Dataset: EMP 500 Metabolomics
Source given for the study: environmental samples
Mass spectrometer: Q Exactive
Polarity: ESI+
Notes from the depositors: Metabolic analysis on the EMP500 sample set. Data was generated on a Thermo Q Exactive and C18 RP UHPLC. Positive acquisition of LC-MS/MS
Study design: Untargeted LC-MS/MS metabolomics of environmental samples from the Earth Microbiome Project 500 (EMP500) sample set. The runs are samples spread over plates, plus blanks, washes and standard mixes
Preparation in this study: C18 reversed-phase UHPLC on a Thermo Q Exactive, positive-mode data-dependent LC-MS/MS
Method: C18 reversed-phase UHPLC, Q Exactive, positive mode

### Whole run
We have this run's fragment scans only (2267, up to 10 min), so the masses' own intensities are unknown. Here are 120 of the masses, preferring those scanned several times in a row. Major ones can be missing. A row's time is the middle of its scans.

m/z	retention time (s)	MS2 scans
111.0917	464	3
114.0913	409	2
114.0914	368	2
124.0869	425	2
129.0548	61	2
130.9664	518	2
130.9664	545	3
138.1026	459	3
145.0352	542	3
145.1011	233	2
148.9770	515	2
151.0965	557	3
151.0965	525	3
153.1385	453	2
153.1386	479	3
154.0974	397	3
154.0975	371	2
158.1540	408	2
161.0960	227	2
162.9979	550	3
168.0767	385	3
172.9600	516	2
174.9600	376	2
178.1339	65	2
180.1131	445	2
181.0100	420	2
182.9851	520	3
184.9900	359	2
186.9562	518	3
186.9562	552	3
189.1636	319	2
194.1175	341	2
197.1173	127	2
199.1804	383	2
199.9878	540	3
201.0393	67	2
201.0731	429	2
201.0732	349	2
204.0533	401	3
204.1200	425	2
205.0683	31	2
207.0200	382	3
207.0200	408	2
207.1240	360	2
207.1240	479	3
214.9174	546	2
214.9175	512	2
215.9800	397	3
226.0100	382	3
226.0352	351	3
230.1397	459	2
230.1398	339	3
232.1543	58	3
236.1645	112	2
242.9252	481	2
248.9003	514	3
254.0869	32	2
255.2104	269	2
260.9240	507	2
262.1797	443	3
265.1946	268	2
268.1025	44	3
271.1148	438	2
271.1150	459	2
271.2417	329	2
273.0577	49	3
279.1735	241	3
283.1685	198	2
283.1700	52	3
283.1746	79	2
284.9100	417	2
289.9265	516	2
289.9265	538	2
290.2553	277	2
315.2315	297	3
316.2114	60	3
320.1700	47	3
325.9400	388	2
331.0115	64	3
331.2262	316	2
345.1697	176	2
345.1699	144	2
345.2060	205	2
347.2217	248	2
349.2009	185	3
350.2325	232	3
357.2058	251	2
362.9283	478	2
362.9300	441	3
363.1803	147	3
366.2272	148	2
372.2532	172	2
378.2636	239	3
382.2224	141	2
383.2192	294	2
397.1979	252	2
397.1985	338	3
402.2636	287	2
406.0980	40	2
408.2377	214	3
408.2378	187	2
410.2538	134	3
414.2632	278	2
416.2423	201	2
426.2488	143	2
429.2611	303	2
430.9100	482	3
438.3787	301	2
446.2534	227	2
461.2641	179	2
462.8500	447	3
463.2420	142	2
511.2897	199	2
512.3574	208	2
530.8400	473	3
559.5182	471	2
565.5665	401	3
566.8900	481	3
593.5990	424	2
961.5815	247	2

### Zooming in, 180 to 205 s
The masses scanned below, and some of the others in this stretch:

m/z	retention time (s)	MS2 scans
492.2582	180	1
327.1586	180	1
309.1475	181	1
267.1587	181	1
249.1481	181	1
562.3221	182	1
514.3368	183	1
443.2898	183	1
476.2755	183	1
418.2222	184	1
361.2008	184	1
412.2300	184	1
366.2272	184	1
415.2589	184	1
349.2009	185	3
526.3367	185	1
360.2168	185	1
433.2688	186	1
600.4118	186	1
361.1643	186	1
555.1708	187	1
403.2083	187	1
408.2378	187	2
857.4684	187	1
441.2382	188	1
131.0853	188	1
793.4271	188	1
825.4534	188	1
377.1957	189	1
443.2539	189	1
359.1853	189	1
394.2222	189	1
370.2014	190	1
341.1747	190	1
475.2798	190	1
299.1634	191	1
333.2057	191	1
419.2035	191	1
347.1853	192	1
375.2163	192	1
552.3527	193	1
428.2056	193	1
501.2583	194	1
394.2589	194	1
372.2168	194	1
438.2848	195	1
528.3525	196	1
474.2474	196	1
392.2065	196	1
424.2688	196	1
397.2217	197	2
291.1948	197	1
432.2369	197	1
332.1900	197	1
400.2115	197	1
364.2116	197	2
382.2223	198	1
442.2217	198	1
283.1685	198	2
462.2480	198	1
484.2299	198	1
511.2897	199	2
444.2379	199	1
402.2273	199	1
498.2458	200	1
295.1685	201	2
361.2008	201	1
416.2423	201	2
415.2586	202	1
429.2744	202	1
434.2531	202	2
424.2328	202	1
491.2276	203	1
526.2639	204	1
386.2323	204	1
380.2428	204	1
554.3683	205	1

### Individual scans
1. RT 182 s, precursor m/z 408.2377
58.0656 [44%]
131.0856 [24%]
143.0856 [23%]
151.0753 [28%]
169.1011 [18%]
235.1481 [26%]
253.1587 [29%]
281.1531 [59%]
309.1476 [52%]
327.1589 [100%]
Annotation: Composition C22H34NO6+; not identified further.
Peak formulas, by exact mass:
  m/z 327.1589 C20H23O4+
  m/z 309.1476 C20H21O3+
  m/z 281.1531 C19H21O2+
  m/z 169.1011 C13H13+
  m/z 151.0753 C9H11O2+
  m/z 143.0856 C11H11+
  m/z 131.0856 C10H11+

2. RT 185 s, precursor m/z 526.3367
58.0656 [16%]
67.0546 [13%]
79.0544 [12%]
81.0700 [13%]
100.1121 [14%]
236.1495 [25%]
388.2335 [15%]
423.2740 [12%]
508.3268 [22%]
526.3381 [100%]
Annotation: Composition C28H48NO8+; not identified further.
Peak formulas, by exact mass:
  m/z 526.3381 precursor
  m/z 508.3268 C28H46NO7+ loss of H2O
  m/z 423.2740 C24H39O6+
  m/z 388.2335 C19H34NO7+
  m/z 236.1495 C10H22NO5+
  m/z 100.1121 C6H14N+
  m/z 81.0700 C6H9+
  m/z 79.0544 C6H7+
  m/z 67.0546 C5H7+
  m/z 58.0656 C3H8N+

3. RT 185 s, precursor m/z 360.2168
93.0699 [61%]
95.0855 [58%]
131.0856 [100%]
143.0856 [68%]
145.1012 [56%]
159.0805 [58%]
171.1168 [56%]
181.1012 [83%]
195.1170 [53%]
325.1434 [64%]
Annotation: Tentative composition C21H30NO4+.
Peak formulas, by exact mass:
  m/z 195.1170 C15H15+
  m/z 181.1012 C14H13+
  m/z 171.1168 C13H15+
  m/z 159.0805 C11H11O+
  m/z 145.1012 C11H13+
  m/z 143.0856 C11H11+
  m/z 131.0856 C10H11+
  m/z 95.0855 C7H11+
  m/z 93.0699 C7H9+

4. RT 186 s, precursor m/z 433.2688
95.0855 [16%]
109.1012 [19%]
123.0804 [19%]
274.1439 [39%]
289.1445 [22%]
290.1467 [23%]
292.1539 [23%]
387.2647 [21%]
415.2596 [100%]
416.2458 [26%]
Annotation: Composition C24H37N2O5+; not identified further.
Peak formulas, by exact mass:
  m/z 416.2458 C24H34NO5+ loss of NH3
  m/z 415.2596 C24H35N2O4+ loss of H2O
  m/z 387.2647 C23H35N2O3+ loss of CH2O2
  m/z 292.1539 C16H22NO4+
  m/z 289.1445 C17H21O4+
  m/z 274.1439 C16H20NO3+
  m/z 123.0804 C8H11O+
  m/z 109.1012 C8H13+
  m/z 95.0855 C7H11+

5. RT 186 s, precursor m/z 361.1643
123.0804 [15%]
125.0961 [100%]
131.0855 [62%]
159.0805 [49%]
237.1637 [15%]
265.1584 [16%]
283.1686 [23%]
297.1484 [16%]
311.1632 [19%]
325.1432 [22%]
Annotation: Composition C20H25O6+; not identified further.
Peak formulas, by exact mass:
  m/z 325.1432 C20H21O4+ loss of 2 H2O
  m/z 297.1484 C19H21O3+ loss of CH2O2 + H2O
  m/z 283.1686 C19H23O2+ loss of CH2O4
  m/z 265.1584 C19H21O+ loss of CH4O5
  m/z 237.1637 C18H21+
  m/z 159.0805 C11H11O+
  m/z 131.0855 C10H11+
  m/z 125.0961 C8H13O+
  m/z 123.0804 C8H11O+

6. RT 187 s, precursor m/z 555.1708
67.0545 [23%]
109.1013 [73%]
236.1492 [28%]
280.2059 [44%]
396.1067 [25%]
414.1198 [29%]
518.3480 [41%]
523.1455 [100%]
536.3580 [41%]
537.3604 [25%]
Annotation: Losses from the precursor: CH4O to 523.1455. Small ions: 109.1013 C8H13+, 67.0545 C5H7+. Formula: undetermined. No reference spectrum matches.

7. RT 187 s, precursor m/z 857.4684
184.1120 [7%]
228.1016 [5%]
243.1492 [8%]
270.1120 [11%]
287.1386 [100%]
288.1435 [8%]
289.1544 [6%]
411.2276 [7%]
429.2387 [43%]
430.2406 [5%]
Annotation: Tentative composition C44H61N10O8+. This ion alone may not settle the call.
Peak formulas, by exact mass:
  m/z 289.1544 C16H21N2O3+
  m/z 287.1386 C16H19N2O3+
  m/z 270.1120 C16H16NO3+
  m/z 243.1492 C15H19N2O+
  m/z 228.1016 C14H14NO2+
  m/z 184.1120 C13H14N+

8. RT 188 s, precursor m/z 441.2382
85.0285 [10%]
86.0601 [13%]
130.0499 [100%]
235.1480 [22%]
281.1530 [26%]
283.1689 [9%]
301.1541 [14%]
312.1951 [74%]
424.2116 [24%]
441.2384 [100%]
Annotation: Composition C25H33N2O5+; not identified further.
Peak formulas, by exact mass:
  m/z 441.2384 precursor
  m/z 424.2116 C25H30NO5+ loss of NH3
  m/z 312.1951 C20H26NO2+
  m/z 301.1541 C17H21N2O3+
  m/z 283.1689 C19H23O2+
  m/z 281.1530 C19H21O2+
  m/z 235.1480 C18H19+
  m/z 130.0499 C5H8NO3+
  m/z 86.0601 C4H8NO+
  m/z 85.0285 C4H5O2+

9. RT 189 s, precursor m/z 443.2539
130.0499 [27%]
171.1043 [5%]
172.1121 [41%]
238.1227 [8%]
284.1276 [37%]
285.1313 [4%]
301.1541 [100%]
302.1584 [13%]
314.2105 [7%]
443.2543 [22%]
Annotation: Composition C25H35N2O5+; not identified further.
Peak formulas, by exact mass:
  m/z 443.2543 precursor
  m/z 314.2105 C20H28NO2+
  m/z 301.1541 C17H21N2O3+
  m/z 284.1276 C17H18NO3+
  m/z 238.1227 C16H16NO+
  m/z 172.1121 C12H14N+
  m/z 130.0499 C5H8NO3+

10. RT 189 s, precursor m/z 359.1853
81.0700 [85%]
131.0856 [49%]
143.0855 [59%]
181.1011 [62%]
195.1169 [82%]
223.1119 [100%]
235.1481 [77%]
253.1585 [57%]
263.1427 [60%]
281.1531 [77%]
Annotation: Composition C21H27O5+; not identified further.
Peak formulas, by exact mass:
  m/z 281.1531 C19H21O2+ loss of C2H6O3
  m/z 263.1427 C19H19O+
  m/z 253.1585 C18H21O+
  m/z 235.1481 C18H19+
  m/z 223.1119 C16H15O+
  m/z 195.1169 C15H15+
  m/z 181.1011 C14H13+
  m/z 143.0855 C11H11+
  m/z 131.0856 C10H11+
  m/z 81.0700 C6H9+

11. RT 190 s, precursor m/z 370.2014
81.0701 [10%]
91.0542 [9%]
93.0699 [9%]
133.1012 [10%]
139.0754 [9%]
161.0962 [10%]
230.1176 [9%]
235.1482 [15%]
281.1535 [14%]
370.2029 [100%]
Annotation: Tentative composition C22H28NO4+.
Peak formulas, by exact mass:
  m/z 370.2029 precursor
  m/z 281.1535 C19H21O2+ loss of C3H7NO2
  m/z 235.1482 C18H19+
  m/z 230.1176 C14H16NO2+
  m/z 161.0962 C11H13O+
  m/z 139.0754 C8H11O2+
  m/z 133.1012 C10H13+
  m/z 93.0699 C7H9+
  m/z 91.0542 C7H7+
  m/z 81.0701 C6H9+

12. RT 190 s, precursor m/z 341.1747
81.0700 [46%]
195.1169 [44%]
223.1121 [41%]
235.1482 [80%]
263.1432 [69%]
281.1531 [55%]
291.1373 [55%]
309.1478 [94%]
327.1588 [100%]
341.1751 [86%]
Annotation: Composition C21H25O4+; not identified further.
Peak formulas, by exact mass:
  m/z 341.1751 precursor
  m/z 327.1588 C20H23O4+ loss of CH2
  m/z 309.1478 C20H21O3+ loss of CH4O
  m/z 291.1373 C20H19O2+
  m/z 281.1531 C19H21O2+ loss of C2H4O2
  m/z 263.1432 C19H19O+ loss of C2H6O3
  m/z 235.1482 C18H19+
  m/z 223.1121 C16H15O+
  m/z 195.1169 C15H15+
  m/z 81.0700 C6H9+

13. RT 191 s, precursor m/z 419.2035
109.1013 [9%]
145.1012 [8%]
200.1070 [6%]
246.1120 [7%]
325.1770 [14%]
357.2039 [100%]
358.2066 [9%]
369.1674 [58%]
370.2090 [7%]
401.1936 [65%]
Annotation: Likely formula C21H32O7 ([M+Na]+, ion C21H32NaO7+).
Peak formulas, by exact mass:
  m/z 401.1936 C21H30NaO6+ loss of H2O
  m/z 357.2039 C20H30NaO4+ loss of CH2O3
  m/z 325.1770 C19H26NaO3+ loss of C2H6O4
  m/z 145.1012 C11H13+
  m/z 109.1013 C8H13+

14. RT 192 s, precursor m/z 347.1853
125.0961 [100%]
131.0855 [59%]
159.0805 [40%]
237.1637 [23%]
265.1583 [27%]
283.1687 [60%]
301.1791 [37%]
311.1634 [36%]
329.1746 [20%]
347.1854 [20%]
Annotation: Composition C20H27O5+; not identified further.
Peak formulas, by exact mass:
  m/z 347.1854 precursor
  m/z 329.1746 C20H25O4+ loss of H2O
  m/z 311.1634 C20H23O3+ loss of 2 H2O
  m/z 301.1791 C19H25O3+ loss of CH2O2
  m/z 283.1687 C19H23O2+ loss of CH2O2 + H2O
  m/z 265.1583 C19H21O+
  m/z 237.1637 C18H21+
  m/z 159.0805 C11H11O+
  m/z 131.0855 C10H11+
  m/z 125.0961 C8H13O+

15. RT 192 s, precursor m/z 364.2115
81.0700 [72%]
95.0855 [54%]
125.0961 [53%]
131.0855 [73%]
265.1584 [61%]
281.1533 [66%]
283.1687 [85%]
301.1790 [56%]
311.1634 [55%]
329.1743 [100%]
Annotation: Likely formula C20H26O5 ([M+NH4]+, ion C20H30NO5+).
Peak formulas, by exact mass:
  m/z 329.1743 C20H25O4+ loss of H2O + NH3
  m/z 311.1634 C20H23O3+ loss of 2 H2O + NH3
  m/z 301.1790 C19H25O3+ loss of CH5NO2
  m/z 283.1687 C19H23O2+
  m/z 281.1533 C19H21O2+
  m/z 265.1584 C19H21O+
  m/z 131.0855 C10H11+
  m/z 125.0961 C8H13O+
  m/z 95.0855 C7H11+
  m/z 81.0700 C6H9+

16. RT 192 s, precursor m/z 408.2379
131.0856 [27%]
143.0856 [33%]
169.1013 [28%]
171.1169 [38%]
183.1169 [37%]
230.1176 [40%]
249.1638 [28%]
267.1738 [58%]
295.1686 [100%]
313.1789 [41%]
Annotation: Composition C22H34NO6+; not identified further.
Peak formulas, by exact mass:
  m/z 313.1789 C20H25O3+
  m/z 295.1686 C20H23O2+
  m/z 267.1738 C19H23O+
  m/z 249.1638 C19H21+
  m/z 230.1176 C14H16NO2+
  m/z 183.1169 C14H15+
  m/z 171.1169 C13H15+
  m/z 169.1013 C13H13+
  m/z 143.0856 C11H11+
  m/z 131.0856 C10H11+

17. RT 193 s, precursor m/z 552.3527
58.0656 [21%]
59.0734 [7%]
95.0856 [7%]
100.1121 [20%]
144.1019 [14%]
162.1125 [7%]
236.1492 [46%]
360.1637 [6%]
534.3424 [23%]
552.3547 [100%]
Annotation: Tentative composition C30H50NO8+.
Peak formulas, by exact mass:
  m/z 552.3547 precursor
  m/z 534.3424 C30H48NO7+ loss of H2O
  m/z 360.1637 C16H26NO8+
  m/z 236.1492 C10H22NO5+
  m/z 162.1125 C7H16NO3+
  m/z 144.1019 C7H14NO2+
  m/z 100.1121 C6H14N+
  m/z 95.0856 C7H11+
  m/z 58.0656 C3H8N+

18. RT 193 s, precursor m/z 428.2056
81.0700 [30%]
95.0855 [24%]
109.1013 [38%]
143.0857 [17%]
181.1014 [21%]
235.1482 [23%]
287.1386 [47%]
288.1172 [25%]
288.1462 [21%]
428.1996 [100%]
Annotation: Small ions: 143.0857 C11H11+, 109.1013 C8H13+, 95.0855 C7H11+, 81.0700 C6H9+. Formula: undetermined. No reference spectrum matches.

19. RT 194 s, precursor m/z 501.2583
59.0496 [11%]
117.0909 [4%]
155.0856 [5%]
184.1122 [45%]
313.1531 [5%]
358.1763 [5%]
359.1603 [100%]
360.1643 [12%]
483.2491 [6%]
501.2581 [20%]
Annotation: Formula candidates: C27H37N2O7+, score 0.89. If right, neutral C27H36N2O7, [M+H]+. Assuming C27H37N2O7+: peaks explained: 483.2491 C27H35N2O6+, 359.1603 C19H23N2O5+, 313.1531 C18H21N2O3+, 184.1122 C13H14N+, 155.0856 C12H11+, 117.0909 C6H13O2+, 59.0496 C3H7O+. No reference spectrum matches.

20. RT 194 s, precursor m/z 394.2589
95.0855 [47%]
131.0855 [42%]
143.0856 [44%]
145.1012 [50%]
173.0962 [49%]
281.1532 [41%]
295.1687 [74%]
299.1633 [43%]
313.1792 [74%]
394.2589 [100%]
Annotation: Composition C22H36NO5+; not identified further.
Peak formulas, by exact mass:
  m/z 394.2589 precursor
  m/z 313.1792 C20H25O3+
  m/z 299.1633 C19H23O3+
  m/z 295.1687 C20H23O2+
  m/z 281.1532 C19H21O2+
  m/z 173.0962 C12H13O+
  m/z 145.1012 C11H13+
  m/z 143.0856 C11H11+
  m/z 131.0855 C10H11+
  m/z 95.0855 C7H11+

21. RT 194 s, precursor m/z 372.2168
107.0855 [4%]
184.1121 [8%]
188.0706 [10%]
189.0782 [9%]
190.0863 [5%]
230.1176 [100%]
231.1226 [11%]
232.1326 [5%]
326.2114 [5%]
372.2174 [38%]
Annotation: Composition C22H30NO4+; not identified further.
Peak formulas, by exact mass:
  m/z 372.2174 precursor
  m/z 326.2114 C21H28NO2+ loss of CH2O2
  m/z 232.1326 C14H18NO2+
  m/z 230.1176 C14H16NO2+
  m/z 190.0863 C11H12NO2+
  m/z 188.0706 C11H10NO2+
  m/z 184.1121 C13H14N+
  m/z 107.0855 C8H11+

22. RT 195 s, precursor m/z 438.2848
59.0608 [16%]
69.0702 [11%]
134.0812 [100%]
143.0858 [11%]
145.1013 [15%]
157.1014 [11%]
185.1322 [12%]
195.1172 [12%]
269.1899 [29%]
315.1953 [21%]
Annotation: Tentative composition C24H40NO6+.
Peak formulas, by exact mass:
  m/z 195.1172 C15H15+
  m/z 185.1322 C14H17+
  m/z 157.1014 C12H13+
  m/z 145.1013 C11H13+
  m/z 143.0858 C11H11+
  m/z 69.0702 C5H9+

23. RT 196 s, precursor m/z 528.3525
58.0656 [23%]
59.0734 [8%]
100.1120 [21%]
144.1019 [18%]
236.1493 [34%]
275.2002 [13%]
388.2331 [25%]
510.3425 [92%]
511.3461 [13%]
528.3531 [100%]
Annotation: Likely formula C28H49NO8 ([M+H]+, ion C28H50NO8+).
Peak formulas, by exact mass:
  m/z 528.3531 precursor
  m/z 510.3425 C28H48NO7+ loss of H2O
  m/z 388.2331 C19H34NO7+
  m/z 275.2002 C18H27O2+
  m/z 236.1493 C10H22NO5+
  m/z 144.1019 C7H14NO2+
  m/z 100.1120 C6H14N+
  m/z 58.0656 C3H8N+

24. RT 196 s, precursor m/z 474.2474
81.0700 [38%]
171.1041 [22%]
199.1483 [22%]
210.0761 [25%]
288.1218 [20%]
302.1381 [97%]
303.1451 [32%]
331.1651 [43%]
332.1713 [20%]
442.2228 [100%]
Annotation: Tentative composition C26H36NO7+.
Possible structures for C26H32O7 [M+NH4]+ (probability):
  CC12OC3CC(O1)C1(C=O)C4CCC5(C)C(c6ccc(=O)oc6)CCC5(O)C4CCC1(C3)O2: 0.14
  not listed: 0.86
Peak formulas, by exact mass:
  m/z 442.2228 C25H32NO6+ loss of CH4O
  m/z 303.1451 C14H23O7+
  m/z 302.1381 C17H20NO4+
  m/z 288.1218 C16H18NO4+
  m/z 210.0761 C10H12NO4+
  m/z 199.1483 C15H19+
  m/z 171.1041 C12H13N+•
  m/z 81.0700 C6H9+

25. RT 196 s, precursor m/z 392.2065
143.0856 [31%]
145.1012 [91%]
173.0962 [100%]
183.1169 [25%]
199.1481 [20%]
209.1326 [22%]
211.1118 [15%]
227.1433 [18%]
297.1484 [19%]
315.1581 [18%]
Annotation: Tentative composition C21H30NO6+.
Peak formulas, by exact mass:
  m/z 315.1581 C19H23O4+ loss of C2H7NO2
  m/z 297.1484 C19H21O3+
  m/z 227.1433 C16H19O+
  m/z 211.1118 C15H15O+
  m/z 209.1326 C16H17+
  m/z 199.1481 C15H19+
  m/z 183.1169 C14H15+
  m/z 173.0962 C12H13O+
  m/z 145.1012 C11H13+
  m/z 143.0856 C11H11+

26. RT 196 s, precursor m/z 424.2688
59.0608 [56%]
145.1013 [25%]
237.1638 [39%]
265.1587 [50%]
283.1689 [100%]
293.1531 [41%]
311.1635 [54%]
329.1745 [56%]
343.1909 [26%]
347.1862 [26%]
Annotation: Likely formula C23H34O6 ([M+NH4]+, ion C23H38NO6+).
Peak formulas, by exact mass:
  m/z 347.1862 C20H27O5+
  m/z 343.1909 C21H27O4+
  m/z 329.1745 C20H25O4+
  m/z 311.1635 C20H23O3+
  m/z 293.1531 C20H21O2+
  m/z 145.1013 C11H13+

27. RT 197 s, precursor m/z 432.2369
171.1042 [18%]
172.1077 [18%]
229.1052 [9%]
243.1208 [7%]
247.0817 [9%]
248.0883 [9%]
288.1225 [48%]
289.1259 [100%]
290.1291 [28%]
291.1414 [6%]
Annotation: Tentative composition C24H34NO6+. This scan alone may not settle the call.

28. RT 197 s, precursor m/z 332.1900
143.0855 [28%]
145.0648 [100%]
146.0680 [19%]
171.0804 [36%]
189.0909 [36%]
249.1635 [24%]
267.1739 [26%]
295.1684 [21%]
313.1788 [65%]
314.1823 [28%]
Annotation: Tentative composition C16H30NO4S+. This scan alone may not settle the call.
Peak formulas, by exact mass:
  m/z 171.0804 C12H11O+
  m/z 145.0648 C10H9O+
  m/z 143.0855 C11H11+

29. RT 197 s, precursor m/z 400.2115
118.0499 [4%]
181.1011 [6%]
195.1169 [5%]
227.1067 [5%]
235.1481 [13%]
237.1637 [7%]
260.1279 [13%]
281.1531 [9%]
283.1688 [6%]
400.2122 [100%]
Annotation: Tentative composition C23H30NO5+.
Peak formulas, by exact mass:
  m/z 400.2122 precursor
  m/z 283.1688 C19H23O2+
  m/z 281.1531 C19H21O2+
  m/z 260.1279 C15H18NO3+
  m/z 237.1637 C18H21+
  m/z 235.1481 C18H19+
  m/z 227.1067 C15H15O2+
  m/z 195.1169 C15H15+
  m/z 181.1011 C14H13+
  m/z 118.0499 C4H8NO3+

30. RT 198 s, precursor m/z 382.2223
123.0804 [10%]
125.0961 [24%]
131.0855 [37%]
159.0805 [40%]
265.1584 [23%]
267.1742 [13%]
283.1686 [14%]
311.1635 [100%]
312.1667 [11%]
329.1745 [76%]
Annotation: Likely formula C20H28O6 ([M+NH4]+, ion C20H32NO6+).
Peak formulas, by exact mass:
  m/z 329.1745 C20H25O4+ loss of 2 H2O + NH3
  m/z 311.1635 C20H23O3+
  m/z 283.1686 C19H23O2+
  m/z 267.1742 C19H23O+
  m/z 265.1584 C19H21O+
  m/z 159.0805 C11H11O+
  m/z 131.0855 C10H11+
  m/z 125.0961 C8H13O+
  m/z 123.0804 C8H11O+

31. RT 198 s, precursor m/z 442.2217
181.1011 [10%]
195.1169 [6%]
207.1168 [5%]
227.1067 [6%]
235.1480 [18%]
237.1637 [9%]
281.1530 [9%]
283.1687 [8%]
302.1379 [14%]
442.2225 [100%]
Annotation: Composition C25H32NO6+; not identified further.
Peak formulas, by exact mass:
  m/z 442.2225 precursor
  m/z 302.1379 C17H20NO4+
  m/z 283.1687 C19H23O2+
  m/z 281.1530 C19H21O2+
  m/z 237.1637 C18H21+
  m/z 235.1480 C18H19+
  m/z 227.1067 C15H15O2+
  m/z 207.1168 C16H15+
  m/z 195.1169 C15H15+
  m/z 181.1011 C14H13+

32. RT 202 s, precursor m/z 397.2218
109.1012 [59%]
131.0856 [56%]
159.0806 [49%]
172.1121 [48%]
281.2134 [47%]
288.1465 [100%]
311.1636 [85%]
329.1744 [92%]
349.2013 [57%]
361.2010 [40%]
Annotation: Likely formula C21H32O7 ([M+H]+, ion C21H33O7+).
Peak formulas, by exact mass:
  m/z 361.2010 C21H29O5+ loss of 2 H2O
  m/z 349.2013 C20H29O5+ loss of CH4O2
  m/z 329.1744 C20H25O4+
  m/z 311.1636 C20H23O3+
  m/z 159.0806 C11H11O+
  m/z 131.0856 C10H11+
  m/z 109.1012 C8H13+

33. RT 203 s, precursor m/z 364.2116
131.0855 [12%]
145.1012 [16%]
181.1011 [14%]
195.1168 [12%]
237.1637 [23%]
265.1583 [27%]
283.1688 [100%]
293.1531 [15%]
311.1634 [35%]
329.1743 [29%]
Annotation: Likely formula C20H26O5 ([M+NH4]+, ion C20H30NO5+).
Peak formulas, by exact mass:
  m/z 329.1743 C20H25O4+ loss of H2O + NH3
  m/z 311.1634 C20H23O3+ loss of 2 H2O + NH3
  m/z 293.1531 C20H21O2+
  m/z 283.1688 C19H23O2+
  m/z 265.1583 C19H21O+
  m/z 237.1637 C18H21+
  m/z 195.1168 C15H15+
  m/z 181.1011 C14H13+
  m/z 145.1012 C11H13+
  m/z 131.0855 C10H11+

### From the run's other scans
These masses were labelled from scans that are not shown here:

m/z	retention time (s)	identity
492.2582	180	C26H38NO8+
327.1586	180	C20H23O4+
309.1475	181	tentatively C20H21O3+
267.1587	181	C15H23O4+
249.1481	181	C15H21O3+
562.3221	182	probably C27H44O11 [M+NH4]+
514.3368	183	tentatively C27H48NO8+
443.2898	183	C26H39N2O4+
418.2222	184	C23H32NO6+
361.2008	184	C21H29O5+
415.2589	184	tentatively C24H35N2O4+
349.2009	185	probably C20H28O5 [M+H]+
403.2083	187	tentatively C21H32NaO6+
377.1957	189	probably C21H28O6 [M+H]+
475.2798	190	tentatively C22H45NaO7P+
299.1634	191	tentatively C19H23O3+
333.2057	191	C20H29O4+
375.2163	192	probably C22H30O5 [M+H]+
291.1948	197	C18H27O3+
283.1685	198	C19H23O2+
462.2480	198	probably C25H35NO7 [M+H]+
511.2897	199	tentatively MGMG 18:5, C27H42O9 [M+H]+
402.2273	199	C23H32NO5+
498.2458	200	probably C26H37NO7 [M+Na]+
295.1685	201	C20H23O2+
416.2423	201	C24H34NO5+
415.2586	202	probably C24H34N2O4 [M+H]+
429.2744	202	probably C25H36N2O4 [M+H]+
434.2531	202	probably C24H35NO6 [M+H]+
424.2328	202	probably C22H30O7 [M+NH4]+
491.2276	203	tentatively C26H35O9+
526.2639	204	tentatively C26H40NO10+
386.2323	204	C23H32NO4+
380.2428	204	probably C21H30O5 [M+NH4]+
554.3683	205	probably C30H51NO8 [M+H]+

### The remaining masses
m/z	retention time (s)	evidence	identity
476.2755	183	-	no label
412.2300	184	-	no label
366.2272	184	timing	probably [M+NH4]+ of the molecule that gives 349.2009 (C20H28O5)
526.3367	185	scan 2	C28H48NO8+
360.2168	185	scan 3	tentatively C21H30NO4+
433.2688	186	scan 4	C24H37N2O5+
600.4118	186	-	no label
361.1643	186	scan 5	C20H25O6+
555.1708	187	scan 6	no label
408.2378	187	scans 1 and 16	C22H34NO6+
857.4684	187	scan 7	tentatively C44H61N10O8+
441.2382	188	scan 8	C25H33N2O5+
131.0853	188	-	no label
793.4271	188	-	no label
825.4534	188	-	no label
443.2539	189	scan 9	C25H35N2O5+
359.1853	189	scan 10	C21H27O5+
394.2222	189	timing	probably [M+NH4]+ of the molecule that gives 377.1957 (C21H28O6)
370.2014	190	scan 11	tentatively C22H28NO4+
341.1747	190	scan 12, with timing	probably [M+H-2H2O]+ of the molecule that gives 377.1957 (C21H28O6)
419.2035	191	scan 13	probably C21H32O7 [M+Na]+
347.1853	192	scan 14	C20H27O5+
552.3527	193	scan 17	tentatively C30H50NO8+
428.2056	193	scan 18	no label
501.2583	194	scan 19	no label
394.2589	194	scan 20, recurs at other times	C22H36NO5+ (perhaps background, or a peak's tail)
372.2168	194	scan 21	C22H30NO4+
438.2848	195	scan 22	tentatively C24H40NO6+
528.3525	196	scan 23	probably C28H49NO8 [M+H]+
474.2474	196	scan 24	tentatively C26H36NO7+
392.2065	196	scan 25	tentatively C21H30NO6+
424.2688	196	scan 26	probably C23H34O6 [M+NH4]+
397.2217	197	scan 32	probably C21H32O7 [M+H]+
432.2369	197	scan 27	tentatively C24H34NO6+
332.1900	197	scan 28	tentatively C16H30NO4S+
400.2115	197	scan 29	tentatively C23H30NO5+
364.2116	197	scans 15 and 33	probably C20H26O5 [M+NH4]+
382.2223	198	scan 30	probably C20H28O6 [M+NH4]+
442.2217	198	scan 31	C25H32NO6+
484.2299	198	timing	probably [M+Na]+ of the molecule that gives 462.2480 (C25H35NO7)
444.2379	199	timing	probably [M+H-H2O]+ of the molecule that gives 462.2480 (C25H35NO7)
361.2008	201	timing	probably [M+H-2H2O]+ of the molecule that gives 397.2217 (C21H32O7)

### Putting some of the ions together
- At 185 s, 2 masses probably come from one molecule, C20H28O5: 349.2009 [M+H]+ and 366.2272 [M+NH4]+.
- At 189 s, 3 masses probably come from one molecule, C21H28O6: 377.1957 [M+H]+, 394.2222 [M+NH4]+ and 341.1747 [M+H-2H2O]+.
- At 197 s, 2 masses probably come from one molecule, C21H32O7: 397.2217 [M+H]+ and 361.2008 [M+H-2H2O]+.
- At 198 s, 3 masses probably come from one molecule, C25H35NO7: 462.2480 [M+H]+, 484.2299 [M+Na]+ and 444.2379 [M+H-H2O]+.